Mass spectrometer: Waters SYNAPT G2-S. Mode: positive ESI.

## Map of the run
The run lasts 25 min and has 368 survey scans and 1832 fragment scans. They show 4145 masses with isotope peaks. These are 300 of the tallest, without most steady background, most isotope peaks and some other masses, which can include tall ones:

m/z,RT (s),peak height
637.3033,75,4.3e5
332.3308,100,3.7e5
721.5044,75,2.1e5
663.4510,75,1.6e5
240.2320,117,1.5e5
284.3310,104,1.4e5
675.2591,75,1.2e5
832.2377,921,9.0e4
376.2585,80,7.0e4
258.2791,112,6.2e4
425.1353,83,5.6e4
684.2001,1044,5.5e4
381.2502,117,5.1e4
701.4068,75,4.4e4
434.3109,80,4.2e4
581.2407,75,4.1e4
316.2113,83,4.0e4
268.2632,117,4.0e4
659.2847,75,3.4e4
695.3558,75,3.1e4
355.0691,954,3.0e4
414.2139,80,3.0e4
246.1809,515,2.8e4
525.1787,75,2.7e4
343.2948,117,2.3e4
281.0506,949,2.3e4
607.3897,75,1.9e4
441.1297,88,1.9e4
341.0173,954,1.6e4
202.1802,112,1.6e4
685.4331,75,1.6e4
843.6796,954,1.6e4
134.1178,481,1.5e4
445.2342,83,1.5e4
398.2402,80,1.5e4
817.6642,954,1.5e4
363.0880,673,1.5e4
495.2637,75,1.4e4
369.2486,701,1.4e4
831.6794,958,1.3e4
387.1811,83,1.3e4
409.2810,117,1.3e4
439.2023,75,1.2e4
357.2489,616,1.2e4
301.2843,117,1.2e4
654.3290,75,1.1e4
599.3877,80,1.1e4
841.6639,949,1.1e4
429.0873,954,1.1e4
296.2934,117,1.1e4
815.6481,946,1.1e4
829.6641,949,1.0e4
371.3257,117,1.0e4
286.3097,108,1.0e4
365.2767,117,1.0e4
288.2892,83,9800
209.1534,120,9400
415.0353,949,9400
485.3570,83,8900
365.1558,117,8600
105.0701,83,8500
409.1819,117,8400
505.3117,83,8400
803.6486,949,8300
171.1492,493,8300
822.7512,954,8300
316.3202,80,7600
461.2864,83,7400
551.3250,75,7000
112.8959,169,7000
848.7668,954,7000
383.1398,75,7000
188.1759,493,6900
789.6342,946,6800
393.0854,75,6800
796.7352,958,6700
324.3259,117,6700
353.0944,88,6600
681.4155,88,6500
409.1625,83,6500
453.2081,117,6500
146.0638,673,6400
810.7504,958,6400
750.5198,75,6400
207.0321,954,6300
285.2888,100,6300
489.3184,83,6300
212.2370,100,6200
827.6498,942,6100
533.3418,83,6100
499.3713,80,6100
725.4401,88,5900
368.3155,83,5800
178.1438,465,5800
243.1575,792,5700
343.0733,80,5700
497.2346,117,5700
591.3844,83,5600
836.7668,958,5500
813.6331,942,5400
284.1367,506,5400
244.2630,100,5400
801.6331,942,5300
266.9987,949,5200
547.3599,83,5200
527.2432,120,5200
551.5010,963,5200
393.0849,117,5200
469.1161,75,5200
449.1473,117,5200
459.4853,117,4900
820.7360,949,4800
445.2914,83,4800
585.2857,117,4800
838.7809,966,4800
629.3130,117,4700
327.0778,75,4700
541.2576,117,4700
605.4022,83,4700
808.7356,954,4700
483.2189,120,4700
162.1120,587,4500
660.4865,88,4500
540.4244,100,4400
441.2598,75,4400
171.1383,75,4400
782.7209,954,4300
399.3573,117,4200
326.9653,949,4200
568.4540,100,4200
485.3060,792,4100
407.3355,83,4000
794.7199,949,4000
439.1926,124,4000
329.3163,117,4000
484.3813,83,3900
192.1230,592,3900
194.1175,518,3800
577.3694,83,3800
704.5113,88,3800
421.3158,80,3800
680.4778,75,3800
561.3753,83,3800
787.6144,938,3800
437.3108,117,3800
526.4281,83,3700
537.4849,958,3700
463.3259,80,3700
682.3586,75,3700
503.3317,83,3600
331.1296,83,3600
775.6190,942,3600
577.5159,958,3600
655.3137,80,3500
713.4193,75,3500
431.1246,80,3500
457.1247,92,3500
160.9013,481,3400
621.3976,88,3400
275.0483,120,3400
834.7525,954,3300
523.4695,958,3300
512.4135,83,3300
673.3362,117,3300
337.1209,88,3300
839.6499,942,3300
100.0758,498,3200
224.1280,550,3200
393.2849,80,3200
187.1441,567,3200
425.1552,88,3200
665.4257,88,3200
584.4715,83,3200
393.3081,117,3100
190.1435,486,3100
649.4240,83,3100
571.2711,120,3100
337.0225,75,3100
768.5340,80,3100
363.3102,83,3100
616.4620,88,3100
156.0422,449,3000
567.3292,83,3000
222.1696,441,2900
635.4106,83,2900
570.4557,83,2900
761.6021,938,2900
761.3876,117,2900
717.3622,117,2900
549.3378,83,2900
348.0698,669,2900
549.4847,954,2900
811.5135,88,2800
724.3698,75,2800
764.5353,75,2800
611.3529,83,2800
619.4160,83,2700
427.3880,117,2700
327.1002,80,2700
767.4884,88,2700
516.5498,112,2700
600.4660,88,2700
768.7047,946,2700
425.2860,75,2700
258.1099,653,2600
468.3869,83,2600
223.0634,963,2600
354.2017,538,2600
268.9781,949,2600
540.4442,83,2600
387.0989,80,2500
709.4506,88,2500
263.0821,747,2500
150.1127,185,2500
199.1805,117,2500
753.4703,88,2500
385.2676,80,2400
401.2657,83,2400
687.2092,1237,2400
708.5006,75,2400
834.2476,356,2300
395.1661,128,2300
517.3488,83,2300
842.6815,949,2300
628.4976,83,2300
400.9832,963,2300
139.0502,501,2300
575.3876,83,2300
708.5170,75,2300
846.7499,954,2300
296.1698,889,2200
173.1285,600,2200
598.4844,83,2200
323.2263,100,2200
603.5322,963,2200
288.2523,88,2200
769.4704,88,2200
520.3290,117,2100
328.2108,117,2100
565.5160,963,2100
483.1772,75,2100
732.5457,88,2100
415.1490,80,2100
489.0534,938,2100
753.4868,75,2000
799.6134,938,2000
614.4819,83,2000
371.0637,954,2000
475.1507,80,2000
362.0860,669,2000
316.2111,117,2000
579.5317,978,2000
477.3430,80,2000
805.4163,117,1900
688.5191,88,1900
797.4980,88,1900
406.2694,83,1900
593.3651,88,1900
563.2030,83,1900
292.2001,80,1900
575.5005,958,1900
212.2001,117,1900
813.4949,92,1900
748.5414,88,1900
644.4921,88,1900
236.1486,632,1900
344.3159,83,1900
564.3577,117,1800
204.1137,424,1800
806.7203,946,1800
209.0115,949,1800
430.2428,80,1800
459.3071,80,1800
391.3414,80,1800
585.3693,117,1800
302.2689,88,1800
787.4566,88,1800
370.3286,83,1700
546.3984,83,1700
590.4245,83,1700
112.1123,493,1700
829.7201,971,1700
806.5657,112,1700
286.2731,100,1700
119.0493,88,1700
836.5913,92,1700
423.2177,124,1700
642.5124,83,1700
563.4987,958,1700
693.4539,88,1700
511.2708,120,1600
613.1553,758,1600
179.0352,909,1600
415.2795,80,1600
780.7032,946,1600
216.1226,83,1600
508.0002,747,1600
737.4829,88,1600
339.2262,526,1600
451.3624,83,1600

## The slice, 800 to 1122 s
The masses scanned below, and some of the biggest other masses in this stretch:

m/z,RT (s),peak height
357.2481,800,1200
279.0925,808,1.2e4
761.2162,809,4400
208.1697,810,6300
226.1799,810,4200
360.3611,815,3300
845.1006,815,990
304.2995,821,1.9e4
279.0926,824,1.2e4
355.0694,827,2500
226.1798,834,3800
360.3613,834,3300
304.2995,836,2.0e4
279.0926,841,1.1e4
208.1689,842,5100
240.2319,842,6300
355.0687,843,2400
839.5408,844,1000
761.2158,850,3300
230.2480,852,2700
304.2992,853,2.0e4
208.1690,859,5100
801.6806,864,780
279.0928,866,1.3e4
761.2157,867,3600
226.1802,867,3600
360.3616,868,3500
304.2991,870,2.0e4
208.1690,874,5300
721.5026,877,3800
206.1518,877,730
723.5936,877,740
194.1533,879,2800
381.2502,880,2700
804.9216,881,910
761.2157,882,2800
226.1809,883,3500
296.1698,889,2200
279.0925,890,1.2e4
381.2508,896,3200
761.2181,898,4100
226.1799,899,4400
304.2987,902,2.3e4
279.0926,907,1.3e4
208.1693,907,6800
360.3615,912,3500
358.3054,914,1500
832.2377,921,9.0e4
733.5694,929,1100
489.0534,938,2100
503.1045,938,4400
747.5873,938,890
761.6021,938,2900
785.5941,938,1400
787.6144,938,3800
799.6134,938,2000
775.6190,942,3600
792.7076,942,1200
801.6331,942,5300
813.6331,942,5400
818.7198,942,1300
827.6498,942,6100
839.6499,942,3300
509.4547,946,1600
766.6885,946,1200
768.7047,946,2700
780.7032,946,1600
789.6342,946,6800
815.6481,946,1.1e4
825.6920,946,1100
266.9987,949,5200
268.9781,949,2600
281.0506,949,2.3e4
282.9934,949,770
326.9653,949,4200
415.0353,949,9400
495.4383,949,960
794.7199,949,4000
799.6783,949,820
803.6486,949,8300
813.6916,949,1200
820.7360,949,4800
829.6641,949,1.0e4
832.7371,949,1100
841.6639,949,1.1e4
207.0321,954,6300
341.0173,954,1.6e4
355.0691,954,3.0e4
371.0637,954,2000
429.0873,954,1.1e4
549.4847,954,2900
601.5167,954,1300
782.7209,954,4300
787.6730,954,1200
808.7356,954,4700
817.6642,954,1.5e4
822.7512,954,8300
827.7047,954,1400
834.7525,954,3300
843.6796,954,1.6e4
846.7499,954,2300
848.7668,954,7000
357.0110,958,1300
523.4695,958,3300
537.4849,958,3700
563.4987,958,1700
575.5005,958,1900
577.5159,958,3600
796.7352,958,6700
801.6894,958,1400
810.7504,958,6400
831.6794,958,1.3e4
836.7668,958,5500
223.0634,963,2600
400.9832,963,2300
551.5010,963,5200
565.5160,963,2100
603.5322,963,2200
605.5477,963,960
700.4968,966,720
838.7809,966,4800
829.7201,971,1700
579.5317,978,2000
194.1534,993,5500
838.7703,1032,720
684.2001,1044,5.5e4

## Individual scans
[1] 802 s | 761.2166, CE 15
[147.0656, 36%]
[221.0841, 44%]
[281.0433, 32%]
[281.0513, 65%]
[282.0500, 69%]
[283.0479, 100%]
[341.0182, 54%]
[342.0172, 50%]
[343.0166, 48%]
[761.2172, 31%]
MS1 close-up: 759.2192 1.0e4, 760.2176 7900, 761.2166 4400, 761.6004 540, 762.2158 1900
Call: Reads as siloxane background ion. A better scan would help confirm this. Estimated probability 0.93. The spectrum may be mixed.

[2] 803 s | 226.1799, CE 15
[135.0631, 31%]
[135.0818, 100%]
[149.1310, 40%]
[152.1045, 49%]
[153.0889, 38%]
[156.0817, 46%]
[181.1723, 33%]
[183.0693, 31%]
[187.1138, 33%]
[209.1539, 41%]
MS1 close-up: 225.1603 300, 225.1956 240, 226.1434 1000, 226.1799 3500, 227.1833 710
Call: Ion formula probably C13H24NO2+. Much of the strong signal is not assigned to this ion. The spectrum may be mixed.

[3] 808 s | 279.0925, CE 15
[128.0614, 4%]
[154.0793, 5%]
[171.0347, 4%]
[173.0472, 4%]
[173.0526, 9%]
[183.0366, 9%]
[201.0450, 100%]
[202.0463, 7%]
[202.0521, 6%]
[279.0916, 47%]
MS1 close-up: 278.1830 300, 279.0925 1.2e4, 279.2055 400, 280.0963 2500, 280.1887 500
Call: Ion formula probably C18H16OP+. This spectrum alone may not be enough to confirm it.

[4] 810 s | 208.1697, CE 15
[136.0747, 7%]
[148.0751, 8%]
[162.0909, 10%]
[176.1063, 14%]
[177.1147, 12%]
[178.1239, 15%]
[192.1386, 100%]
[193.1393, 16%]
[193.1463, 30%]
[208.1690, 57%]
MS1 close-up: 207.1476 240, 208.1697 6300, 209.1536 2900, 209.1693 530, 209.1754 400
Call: Ion formula probably C13H22NO+. Estimated probability 0.57.
Annotated peaks: m/z 136.0747 C8H10NO+ | m/z 192.1386 C12H18NO+ | m/z 193.1463 C12H19NO+• | m/z 208.1690 C13H22NO+ precursor
Structure candidates for C13H21NO [M+H]+, most likely first: CC(C)(C)c1ccc(O)c(C(C)(C)C)n1 (in silico) (0.14) | something else (0.86)

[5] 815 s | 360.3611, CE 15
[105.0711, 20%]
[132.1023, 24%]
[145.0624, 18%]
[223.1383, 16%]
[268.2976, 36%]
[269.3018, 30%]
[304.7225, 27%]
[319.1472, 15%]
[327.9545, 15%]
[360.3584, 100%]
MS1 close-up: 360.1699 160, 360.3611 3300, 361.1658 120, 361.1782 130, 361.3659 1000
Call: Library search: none. No formula scored well. Low-mass fragments fit 132.1023 C6H14NO2+.

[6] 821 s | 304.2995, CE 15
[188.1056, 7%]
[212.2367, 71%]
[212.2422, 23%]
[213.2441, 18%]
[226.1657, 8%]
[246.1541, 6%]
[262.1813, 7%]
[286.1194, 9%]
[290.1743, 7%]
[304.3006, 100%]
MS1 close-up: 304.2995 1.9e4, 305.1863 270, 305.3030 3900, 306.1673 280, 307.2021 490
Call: Tentatively Benzododecinium, CCCCCCCCCCCC[N+](C)(C)Cc1ccccc1 or a related isomer (C21H38N, [M]+). Estimated probability 0.56.
Annotated peaks: m/z 212.2367 C14H30N+ | m/z 304.3006 C21H38N+ precursor

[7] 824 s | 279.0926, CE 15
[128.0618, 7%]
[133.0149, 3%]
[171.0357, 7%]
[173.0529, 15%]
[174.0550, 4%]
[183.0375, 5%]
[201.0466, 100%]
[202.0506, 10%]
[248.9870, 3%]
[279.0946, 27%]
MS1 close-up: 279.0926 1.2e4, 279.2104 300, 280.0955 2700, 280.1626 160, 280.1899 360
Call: Ion formula probably C18H16OP+. This spectrum alone may not be enough to confirm it. Estimated probability 0.57.
Annotated peaks: m/z 201.0466 C12H10OP+ | m/z 279.0946 C18H16OP+ precursor
Structure candidates for C18H15OP [M+H]+, most likely first: Triphenylphosphine oxide, O=P(c1ccccc1)(c1ccccc1)c1ccccc1 (0.40) | something else (0.60)

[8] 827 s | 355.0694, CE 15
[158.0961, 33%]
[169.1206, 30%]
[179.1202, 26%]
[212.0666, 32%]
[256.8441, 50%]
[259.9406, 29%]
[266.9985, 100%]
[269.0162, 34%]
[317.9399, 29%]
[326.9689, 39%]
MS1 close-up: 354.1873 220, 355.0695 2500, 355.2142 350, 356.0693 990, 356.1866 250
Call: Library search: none. No formula scored well. Low-mass fragments fit 158.0961 C11H12N+.

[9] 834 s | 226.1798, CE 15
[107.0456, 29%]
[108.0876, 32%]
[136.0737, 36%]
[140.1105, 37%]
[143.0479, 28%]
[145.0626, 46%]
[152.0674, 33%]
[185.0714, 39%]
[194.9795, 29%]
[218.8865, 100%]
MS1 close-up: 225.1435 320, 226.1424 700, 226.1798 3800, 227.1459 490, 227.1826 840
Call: Ion formula probably C13H24NO2+. Much of the strong signal is not assigned to this ion.

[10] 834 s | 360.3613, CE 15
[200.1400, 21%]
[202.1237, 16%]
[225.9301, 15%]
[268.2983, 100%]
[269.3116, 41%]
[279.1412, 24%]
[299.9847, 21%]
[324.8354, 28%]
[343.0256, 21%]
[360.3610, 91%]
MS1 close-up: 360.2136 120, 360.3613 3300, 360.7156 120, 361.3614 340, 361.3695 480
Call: Ion formula probably C25H46N+. Much of the strong signal is not assigned to this ion.

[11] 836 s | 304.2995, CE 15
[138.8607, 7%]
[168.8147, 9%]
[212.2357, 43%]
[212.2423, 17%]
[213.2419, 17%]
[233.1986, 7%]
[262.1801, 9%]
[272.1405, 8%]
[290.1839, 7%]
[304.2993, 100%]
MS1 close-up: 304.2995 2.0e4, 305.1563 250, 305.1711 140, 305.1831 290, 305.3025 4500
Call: Ion formula probably C21H38N+.

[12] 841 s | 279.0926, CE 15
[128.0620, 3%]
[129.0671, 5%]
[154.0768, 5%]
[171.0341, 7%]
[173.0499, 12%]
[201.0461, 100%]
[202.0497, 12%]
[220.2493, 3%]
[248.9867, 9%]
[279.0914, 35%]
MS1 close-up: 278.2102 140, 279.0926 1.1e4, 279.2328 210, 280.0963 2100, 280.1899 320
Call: Ion formula probably C18H16OP+. This spectrum alone may not be enough to confirm it. Estimated probability 0.66.
Annotated peaks: m/z 201.0461 C12H10OP+ | m/z 279.0914 C18H16OP+ precursor
Structure candidates for C18H15OP [M+H]+, most likely first: Triphenylphosphine oxide, O=P(c1ccccc1)(c1ccccc1)c1ccccc1 (0.47) | something else (0.53)

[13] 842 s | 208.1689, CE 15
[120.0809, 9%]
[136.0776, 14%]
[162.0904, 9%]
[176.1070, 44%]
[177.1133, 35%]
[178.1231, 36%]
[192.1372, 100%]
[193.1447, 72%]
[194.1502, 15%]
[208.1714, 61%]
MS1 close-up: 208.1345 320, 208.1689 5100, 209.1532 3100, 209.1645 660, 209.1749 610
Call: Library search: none. No formula scored well. Low-mass fragments fit 120.0809 C8H10N+.

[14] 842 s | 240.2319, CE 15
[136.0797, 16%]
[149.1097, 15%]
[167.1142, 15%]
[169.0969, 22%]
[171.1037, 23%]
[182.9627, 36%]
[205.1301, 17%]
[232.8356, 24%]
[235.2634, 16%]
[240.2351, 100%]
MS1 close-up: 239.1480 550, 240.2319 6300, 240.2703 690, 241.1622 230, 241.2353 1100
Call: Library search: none. No formula scored well.

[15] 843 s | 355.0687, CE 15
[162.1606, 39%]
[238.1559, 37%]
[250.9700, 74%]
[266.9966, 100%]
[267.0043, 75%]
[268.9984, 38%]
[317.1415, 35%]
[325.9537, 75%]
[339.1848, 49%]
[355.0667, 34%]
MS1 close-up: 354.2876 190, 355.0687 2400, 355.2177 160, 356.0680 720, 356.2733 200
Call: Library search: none. No formula scored well.

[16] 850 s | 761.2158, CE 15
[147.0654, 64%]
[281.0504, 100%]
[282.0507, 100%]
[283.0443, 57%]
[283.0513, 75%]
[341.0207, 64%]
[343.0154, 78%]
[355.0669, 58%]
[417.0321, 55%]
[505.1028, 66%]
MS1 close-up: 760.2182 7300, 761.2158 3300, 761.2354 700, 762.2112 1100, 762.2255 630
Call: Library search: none. No formula scored well. Low-mass fragments fit 147.0654 C6H11O4+. The spectrum may be mixed.

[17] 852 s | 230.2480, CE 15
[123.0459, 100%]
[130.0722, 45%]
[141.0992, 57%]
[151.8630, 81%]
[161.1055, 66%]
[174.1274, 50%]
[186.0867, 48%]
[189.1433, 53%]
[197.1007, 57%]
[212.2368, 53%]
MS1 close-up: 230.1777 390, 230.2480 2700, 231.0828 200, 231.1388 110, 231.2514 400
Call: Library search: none. No formula scored well. Neutral losses: H2O to 212.2368.

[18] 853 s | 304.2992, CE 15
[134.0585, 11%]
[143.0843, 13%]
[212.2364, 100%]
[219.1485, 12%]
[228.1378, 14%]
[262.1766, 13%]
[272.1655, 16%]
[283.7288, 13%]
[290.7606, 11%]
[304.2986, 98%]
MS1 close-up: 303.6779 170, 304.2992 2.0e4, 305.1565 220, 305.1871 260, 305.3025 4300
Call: Tentatively Benzododecinium, CCCCCCCCCCCC[N+](C)(C)Cc1ccccc1 or a related isomer (C21H38N, [M]+).

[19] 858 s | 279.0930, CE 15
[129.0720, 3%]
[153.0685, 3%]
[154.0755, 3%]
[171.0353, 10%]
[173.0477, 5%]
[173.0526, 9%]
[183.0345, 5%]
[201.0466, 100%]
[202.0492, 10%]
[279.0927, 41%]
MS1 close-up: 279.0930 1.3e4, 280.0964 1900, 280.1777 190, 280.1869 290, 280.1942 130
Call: Likely formula C18H15OP ([M+H]+, ion C18H16OP+). This spectrum alone may not be enough to confirm it. Estimated probability 0.71.
Annotated peaks: m/z 201.0466 C12H10OP+ | m/z 279.0927 C18H16OP+ precursor

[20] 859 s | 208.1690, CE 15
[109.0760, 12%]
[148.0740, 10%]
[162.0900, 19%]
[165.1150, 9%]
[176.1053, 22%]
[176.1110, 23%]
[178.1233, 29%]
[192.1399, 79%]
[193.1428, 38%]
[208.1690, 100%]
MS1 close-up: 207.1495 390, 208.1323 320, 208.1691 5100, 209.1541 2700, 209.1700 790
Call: Ion formula probably C13H22NO+. A better scan would help confirm this.

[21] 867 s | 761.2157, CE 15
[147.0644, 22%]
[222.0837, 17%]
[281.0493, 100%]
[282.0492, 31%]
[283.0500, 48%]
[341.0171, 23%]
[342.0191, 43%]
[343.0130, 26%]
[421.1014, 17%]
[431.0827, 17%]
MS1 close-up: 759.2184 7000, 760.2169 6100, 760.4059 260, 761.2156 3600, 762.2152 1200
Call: Reads as siloxane background ion. A better scan would help confirm this. Estimated probability 0.93. The spectrum may be mixed.

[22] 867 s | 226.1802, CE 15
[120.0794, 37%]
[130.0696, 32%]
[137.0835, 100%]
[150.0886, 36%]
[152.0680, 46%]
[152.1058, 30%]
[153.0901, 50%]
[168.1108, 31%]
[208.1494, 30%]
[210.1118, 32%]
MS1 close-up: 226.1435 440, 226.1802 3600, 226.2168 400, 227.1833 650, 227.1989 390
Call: Ion formula probably C13H24NO2+. Much of the strong signal is not assigned to this ion.

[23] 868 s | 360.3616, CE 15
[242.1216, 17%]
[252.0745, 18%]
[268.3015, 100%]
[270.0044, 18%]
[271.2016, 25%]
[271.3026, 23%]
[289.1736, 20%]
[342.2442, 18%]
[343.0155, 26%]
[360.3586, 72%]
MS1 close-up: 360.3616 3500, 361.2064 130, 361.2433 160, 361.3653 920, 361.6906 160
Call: Ion formula probably C25H46N+. Much of the strong signal is not assigned to this ion.

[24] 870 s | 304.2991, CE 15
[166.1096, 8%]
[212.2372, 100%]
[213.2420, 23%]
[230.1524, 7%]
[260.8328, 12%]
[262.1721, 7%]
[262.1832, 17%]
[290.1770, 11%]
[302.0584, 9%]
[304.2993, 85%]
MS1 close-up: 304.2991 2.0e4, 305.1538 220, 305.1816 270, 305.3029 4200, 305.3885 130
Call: Tentatively Benzododecinium, CCCCCCCCCCCC[N+](C)(C)Cc1ccccc1 or a related isomer (C21H38N, [M]+). Estimated probability 0.56.
Annotated peaks: m/z 212.2372 C14H30N+ | m/z 304.2993 C21H38N+ precursor

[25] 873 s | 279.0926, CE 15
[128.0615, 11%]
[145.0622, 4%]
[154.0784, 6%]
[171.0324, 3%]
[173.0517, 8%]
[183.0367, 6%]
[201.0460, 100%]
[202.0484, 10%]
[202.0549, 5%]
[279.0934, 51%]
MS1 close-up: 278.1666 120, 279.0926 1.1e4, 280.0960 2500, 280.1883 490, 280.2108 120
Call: [M+H]+ of C18H15OP; best candidate, uncertain: Triphenylphosphine oxide, O=P(c1ccccc1)(c1ccccc1)c1ccccc1. Estimated probability 0.69.
Annotated peaks: m/z 201.0460 C12H10OP+ | m/z 279.0934 C18H16OP+ precursor
Structure candidates for C18H15OP [M+H]+, most likely first: Triphenylphosphine oxide, O=P(c1ccccc1)(c1ccccc1)c1ccccc1 (0.69) | something else (0.31)

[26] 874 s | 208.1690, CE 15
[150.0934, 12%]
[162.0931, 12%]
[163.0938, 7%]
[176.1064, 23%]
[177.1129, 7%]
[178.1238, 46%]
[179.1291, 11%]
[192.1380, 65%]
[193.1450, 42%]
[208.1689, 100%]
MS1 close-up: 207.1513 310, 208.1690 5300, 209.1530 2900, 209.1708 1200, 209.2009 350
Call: Ion formula probably C13H22NO+. A better scan would help confirm this.

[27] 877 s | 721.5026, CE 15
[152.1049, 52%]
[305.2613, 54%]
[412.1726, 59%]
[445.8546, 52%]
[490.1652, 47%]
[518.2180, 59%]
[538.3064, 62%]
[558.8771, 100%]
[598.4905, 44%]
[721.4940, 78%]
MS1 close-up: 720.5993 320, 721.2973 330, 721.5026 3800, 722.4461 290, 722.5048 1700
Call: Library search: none. No formula scored well.

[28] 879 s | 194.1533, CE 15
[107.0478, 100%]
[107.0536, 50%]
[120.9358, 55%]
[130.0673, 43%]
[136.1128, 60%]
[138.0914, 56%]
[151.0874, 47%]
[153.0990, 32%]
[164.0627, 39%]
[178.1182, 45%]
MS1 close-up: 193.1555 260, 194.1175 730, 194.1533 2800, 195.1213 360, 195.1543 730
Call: Ion formula probably C12H20NO+. Much of the strong signal is not assigned to this ion. The spectrum may be mixed.

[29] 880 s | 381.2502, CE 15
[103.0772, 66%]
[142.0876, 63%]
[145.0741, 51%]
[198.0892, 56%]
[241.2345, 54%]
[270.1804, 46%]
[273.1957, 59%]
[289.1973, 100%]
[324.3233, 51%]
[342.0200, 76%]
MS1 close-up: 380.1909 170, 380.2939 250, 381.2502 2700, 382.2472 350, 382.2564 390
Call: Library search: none. No formula scored well.

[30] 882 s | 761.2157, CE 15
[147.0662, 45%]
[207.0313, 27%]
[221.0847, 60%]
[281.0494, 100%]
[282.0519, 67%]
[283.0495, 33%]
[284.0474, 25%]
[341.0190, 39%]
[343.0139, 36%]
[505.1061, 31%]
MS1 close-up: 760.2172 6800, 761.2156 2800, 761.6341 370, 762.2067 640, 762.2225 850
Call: Reads as siloxane background ion. A better scan would help confirm this. Estimated probability 0.93. The spectrum may be mixed.

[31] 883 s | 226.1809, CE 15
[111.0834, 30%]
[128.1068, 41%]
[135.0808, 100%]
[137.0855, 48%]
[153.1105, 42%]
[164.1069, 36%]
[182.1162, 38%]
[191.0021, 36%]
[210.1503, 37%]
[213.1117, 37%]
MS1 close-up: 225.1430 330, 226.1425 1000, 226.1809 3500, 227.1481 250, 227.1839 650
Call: Ion formula probably C13H24NO2+. A better scan would help confirm this. Much of the strong signal is not assigned to this ion.

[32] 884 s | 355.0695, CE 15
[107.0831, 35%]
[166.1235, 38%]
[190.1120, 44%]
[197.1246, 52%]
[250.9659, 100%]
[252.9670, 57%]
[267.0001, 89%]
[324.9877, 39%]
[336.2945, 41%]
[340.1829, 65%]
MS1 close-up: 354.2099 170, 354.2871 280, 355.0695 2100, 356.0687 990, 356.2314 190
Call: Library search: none. No formula scored well. The spectrum may be mixed.

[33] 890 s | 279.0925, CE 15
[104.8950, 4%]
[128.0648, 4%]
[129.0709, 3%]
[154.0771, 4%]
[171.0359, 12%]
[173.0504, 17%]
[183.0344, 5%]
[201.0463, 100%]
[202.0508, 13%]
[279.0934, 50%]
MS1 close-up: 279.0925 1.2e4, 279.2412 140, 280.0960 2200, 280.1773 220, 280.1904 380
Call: Ion formula probably C18H16OP+. This spectrum alone may not be enough to confirm it. Estimated probability 0.77.
Annotated peaks: m/z 201.0463 C12H10OP+ | m/z 279.0934 C18H16OP+ precursor

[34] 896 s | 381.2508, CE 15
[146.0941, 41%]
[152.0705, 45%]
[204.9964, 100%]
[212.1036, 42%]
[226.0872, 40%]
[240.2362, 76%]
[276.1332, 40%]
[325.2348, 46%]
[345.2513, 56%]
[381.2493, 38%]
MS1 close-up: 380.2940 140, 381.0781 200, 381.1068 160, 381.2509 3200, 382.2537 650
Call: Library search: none. No formula scored well. Low-mass fragments fit 152.0705 C8H10NO2+.

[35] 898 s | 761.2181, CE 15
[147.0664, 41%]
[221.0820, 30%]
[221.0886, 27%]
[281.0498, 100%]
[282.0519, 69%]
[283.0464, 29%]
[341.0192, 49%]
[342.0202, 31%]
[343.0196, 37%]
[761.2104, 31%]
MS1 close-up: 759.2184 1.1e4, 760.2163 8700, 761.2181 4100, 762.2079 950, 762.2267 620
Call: Reads as siloxane background ion. Estimated probability 0.95.

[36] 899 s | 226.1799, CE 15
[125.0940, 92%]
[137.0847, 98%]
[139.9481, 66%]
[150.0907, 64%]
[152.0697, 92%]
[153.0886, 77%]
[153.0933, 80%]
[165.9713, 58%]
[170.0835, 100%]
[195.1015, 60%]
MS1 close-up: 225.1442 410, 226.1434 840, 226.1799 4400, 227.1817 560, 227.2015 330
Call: Ion formula probably C13H24NO2+. Much of the strong signal is not assigned to this ion.

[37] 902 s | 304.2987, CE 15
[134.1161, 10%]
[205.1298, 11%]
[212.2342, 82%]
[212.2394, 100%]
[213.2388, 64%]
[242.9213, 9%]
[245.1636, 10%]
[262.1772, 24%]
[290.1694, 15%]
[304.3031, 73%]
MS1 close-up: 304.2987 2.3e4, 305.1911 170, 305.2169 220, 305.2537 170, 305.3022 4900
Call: Ion formula probably C21H38N+. A better scan would help confirm this. Much of the strong signal is not assigned to this ion.

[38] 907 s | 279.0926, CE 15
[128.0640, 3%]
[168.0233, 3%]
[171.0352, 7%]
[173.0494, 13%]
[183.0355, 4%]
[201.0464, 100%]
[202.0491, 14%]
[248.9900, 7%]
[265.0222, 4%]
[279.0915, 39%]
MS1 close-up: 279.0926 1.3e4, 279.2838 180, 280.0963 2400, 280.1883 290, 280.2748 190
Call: [M+H]+ of C18H15OP; best candidate, uncertain: Triphenylphosphine oxide, O=P(c1ccccc1)(c1ccccc1)c1ccccc1. A better scan would help confirm this. Estimated probability 0.54.
Annotated peaks: m/z 201.0464 C12H10OP+ | m/z 279.0915 C18H16OP+ precursor
Structure candidates for C18H15OP [M+H]+, most likely first: Triphenylphosphine oxide, O=P(c1ccccc1)(c1ccccc1)c1ccccc1 (0.54) | 5-phenyl-8,9-dihydrobenzo[b]phosphindole 5-oxide, O=P1(c2ccccc2)C2=C(CCC=C2)c2ccccc21 (0.06) | 2-diphenylphosphanylphenol, Oc1ccccc1P(c1ccccc1)c1ccccc1 (0.05) | something else (0.35)

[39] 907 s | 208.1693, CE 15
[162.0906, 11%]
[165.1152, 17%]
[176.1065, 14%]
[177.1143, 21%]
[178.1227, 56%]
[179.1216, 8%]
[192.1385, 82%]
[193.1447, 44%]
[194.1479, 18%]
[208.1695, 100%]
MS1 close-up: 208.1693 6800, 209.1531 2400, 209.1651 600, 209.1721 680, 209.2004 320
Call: Likely formula C13H21NO ([M+H]+, ion C13H22NO+). A better scan would help confirm this. Estimated probability 0.74.
Annotated peaks: m/z 165.1152 C10H15NO+• | m/z 178.1227 C11H16NO+ | m/z 192.1385 C12H18NO+ | m/z 208.1695 C13H22NO+ precursor
Structure candidates for C13H21NO [M+H]+, most likely first: CC(C)(C)c1cccc(C(C)(C)CO)n1 (in silico) (0.04) | 2,6-ditert-butyl-1H-pyridin-4-one, CC(C)(C)c1cc(=O)cc(C(C)(C)C)[nH]1 (0.03) | 3,6-ditert-butyl-1H-pyridin-2-one, CC(C)(C)c1ccc(C(C)(C)C)c(=O)[nH]1 (0.03) | something else (0.90)

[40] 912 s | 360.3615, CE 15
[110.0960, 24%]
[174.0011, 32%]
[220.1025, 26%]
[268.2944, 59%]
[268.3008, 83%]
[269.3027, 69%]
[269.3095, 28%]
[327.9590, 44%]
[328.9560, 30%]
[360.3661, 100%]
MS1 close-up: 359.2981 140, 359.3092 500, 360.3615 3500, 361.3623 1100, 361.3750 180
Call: Ion formula probably C25H46N+. Much of the strong signal is not assigned to this ion.

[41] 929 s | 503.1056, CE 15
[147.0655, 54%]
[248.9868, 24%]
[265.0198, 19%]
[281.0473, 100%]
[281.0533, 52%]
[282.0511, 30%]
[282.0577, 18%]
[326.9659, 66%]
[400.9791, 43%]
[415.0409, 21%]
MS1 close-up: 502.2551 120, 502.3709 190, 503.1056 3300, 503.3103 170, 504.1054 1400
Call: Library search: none. No formula scored well. Low-mass fragments fit 147.0655 C6H11O4+.

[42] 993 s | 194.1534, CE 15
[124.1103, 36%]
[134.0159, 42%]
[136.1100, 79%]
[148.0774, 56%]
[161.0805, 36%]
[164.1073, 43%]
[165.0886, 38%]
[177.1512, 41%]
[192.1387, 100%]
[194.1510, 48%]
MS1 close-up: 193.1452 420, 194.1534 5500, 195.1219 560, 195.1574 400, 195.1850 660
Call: Ion formula probably C12H20NO+. A better scan would help confirm this. Much of the strong signal is not assigned to this ion.

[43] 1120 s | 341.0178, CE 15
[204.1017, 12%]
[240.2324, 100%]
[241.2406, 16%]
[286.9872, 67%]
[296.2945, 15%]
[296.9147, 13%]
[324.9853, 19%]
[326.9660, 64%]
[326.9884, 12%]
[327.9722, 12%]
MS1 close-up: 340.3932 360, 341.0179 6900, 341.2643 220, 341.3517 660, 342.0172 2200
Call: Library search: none. No formula scored well. Neutral losses: 3 H2O to 286.9872.

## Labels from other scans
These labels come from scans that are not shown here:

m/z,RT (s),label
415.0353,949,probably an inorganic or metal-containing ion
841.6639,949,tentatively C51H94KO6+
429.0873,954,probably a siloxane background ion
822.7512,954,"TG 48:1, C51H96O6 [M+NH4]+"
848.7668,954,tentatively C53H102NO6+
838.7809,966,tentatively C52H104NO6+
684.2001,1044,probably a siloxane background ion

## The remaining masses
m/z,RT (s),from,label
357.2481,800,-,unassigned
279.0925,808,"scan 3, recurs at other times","tentatively C18H16OP+ (perhaps background, or a peak's tail)"
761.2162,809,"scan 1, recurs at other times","probably a siloxane background ion (perhaps background, or a peak's tail)"
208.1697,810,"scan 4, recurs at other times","tentatively C13H22NO+ (perhaps background, or a peak's tail)"
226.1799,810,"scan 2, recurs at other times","tentatively C13H24NO2+ (the spectrum may be mixed) (perhaps background, or a peak's tail)"
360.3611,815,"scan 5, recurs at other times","unassigned (perhaps background, or a peak's tail)"
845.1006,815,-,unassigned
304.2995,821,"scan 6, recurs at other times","tentatively Benzododecinium or an isomer, C21H38N [M]+, usually a lab contaminant (perhaps background, or a peak's tail)"
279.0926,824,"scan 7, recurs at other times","tentatively C18H16OP+ (perhaps background, or a peak's tail)"
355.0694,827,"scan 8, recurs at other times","unassigned (perhaps background, or a peak's tail)"
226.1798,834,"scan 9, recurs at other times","tentatively C13H24NO2+ (the spectrum may be mixed) (perhaps background, or a peak's tail)"
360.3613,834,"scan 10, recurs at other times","tentatively C25H46N+ (the spectrum may be mixed) (perhaps background, or a peak's tail)"
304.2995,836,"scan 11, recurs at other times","tentatively C21H38N+ (perhaps background, or a peak's tail)"
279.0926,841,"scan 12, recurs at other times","tentatively C18H16OP+ (perhaps background, or a peak's tail)"
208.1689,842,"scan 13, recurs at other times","unassigned (perhaps background, or a peak's tail)"
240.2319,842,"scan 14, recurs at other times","unassigned (perhaps background, or a peak's tail)"
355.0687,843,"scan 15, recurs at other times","unassigned (perhaps background, or a peak's tail)"
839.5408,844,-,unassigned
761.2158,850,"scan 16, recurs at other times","unassigned (perhaps background, or a peak's tail)"
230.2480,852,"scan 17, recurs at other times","unassigned (perhaps background, or a peak's tail)"
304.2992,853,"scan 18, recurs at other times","tentatively Benzododecinium or an isomer, C21H38N [M]+, usually a lab contaminant (perhaps background, or a peak's tail)"
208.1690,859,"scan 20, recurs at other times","tentatively C13H22NO+ (perhaps background, or a peak's tail)"
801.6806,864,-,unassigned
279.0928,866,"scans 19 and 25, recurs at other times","tentatively Triphenylphosphine oxide, C18H15OP [M+H]+, usually a lab contaminant (perhaps background, or a peak's tail)"
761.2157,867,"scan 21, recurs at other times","probably a siloxane background ion (perhaps background, or a peak's tail)"
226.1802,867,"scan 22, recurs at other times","tentatively C13H24NO2+ (the spectrum may be mixed) (perhaps background, or a peak's tail)"
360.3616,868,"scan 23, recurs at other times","tentatively C25H46N+ (the spectrum may be mixed) (perhaps background, or a peak's tail)"
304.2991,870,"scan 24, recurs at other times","tentatively Benzododecinium or an isomer, C21H38N [M]+, usually a lab contaminant (perhaps background, or a peak's tail)"
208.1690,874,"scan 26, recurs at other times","tentatively C13H22NO+ (perhaps background, or a peak's tail)"
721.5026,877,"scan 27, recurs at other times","unassigned (perhaps background, or a peak's tail)"
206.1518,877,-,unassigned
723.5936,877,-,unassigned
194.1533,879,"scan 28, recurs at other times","tentatively C12H20NO+ (the spectrum may be mixed) (perhaps background, or a peak's tail)"
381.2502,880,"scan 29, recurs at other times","unassigned (perhaps background, or a peak's tail)"
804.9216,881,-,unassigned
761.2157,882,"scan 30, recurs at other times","probably a siloxane background ion (perhaps background, or a peak's tail)"
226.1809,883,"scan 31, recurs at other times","tentatively C13H24NO2+ (the spectrum may be mixed) (perhaps background, or a peak's tail)"
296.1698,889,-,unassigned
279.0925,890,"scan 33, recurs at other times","tentatively C18H16OP+ (perhaps background, or a peak's tail)"
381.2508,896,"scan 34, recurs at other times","unassigned (perhaps background, or a peak's tail)"
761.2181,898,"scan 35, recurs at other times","probably a siloxane background ion (perhaps background, or a peak's tail)"
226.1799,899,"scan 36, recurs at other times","tentatively C13H24NO2+ (the spectrum may be mixed) (perhaps background, or a peak's tail)"
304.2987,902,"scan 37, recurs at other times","tentatively C21H38N+ (the spectrum may be mixed) (perhaps background, or a peak's tail)"
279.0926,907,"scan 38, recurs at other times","tentatively Triphenylphosphine oxide, C18H15OP [M+H]+, usually a lab contaminant (perhaps background, or a peak's tail)"
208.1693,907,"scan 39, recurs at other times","probably C13H21NO [M+H]+ (perhaps background, or a peak's tail)"
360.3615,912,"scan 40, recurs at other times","tentatively C25H46N+ (the spectrum may be mixed) (perhaps background, or a peak's tail)"
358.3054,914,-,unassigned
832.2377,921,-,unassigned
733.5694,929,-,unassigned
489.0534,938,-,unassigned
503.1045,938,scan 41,unassigned
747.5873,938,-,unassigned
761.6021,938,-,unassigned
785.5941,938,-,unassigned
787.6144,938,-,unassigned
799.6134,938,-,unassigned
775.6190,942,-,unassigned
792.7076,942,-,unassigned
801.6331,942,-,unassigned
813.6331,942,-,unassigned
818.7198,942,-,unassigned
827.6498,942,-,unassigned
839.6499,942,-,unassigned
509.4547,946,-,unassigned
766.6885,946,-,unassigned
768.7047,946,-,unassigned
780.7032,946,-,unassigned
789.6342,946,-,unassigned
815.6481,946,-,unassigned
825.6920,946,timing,probably [M+Na]+ of the molecule that gives 841.6639 (tentatively C51H94O6)
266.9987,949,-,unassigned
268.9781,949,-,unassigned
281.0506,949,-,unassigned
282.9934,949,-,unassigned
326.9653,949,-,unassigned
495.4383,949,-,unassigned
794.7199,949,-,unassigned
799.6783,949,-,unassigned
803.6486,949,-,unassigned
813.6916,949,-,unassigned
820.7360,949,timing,probably [M+NH4]+ of the molecule that gives 841.6639 (tentatively C51H94O6)
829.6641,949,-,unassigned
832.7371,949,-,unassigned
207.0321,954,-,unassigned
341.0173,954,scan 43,unassigned
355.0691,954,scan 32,unassigned
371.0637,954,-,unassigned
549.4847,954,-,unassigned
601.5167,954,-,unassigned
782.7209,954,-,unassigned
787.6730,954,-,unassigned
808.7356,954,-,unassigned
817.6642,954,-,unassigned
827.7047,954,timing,probably [M+Na]+ of the molecule that gives 822.7512 (TG 48:1)
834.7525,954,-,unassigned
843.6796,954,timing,probably [M+K]+ of the molecule that gives 822.7512 (TG 48:1)
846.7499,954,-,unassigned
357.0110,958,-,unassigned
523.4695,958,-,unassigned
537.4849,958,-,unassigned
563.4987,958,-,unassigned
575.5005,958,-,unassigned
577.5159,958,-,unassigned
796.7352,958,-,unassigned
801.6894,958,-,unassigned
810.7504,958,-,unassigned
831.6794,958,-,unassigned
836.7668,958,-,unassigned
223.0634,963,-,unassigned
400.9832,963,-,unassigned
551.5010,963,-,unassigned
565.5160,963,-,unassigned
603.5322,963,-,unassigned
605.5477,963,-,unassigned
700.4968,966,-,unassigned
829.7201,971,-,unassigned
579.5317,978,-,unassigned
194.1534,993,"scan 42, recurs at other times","tentatively C12H20NO+ (the spectrum may be mixed) (perhaps background, or a peak's tail)"
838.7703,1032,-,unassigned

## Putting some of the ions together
- At 949 s, 3 masses probably come from one molecule, C51H94O6: 841.6639 [M+K]+, 825.6920 [M+Na]+ and 820.7360 [M+NH4]+.
- At 954 s, 3 masses probably come from one molecule, TG 48:1 (C51H96O6): 822.7512 [M+NH4]+, 827.7047 [M+Na]+ and 843.6796 [M+K]+.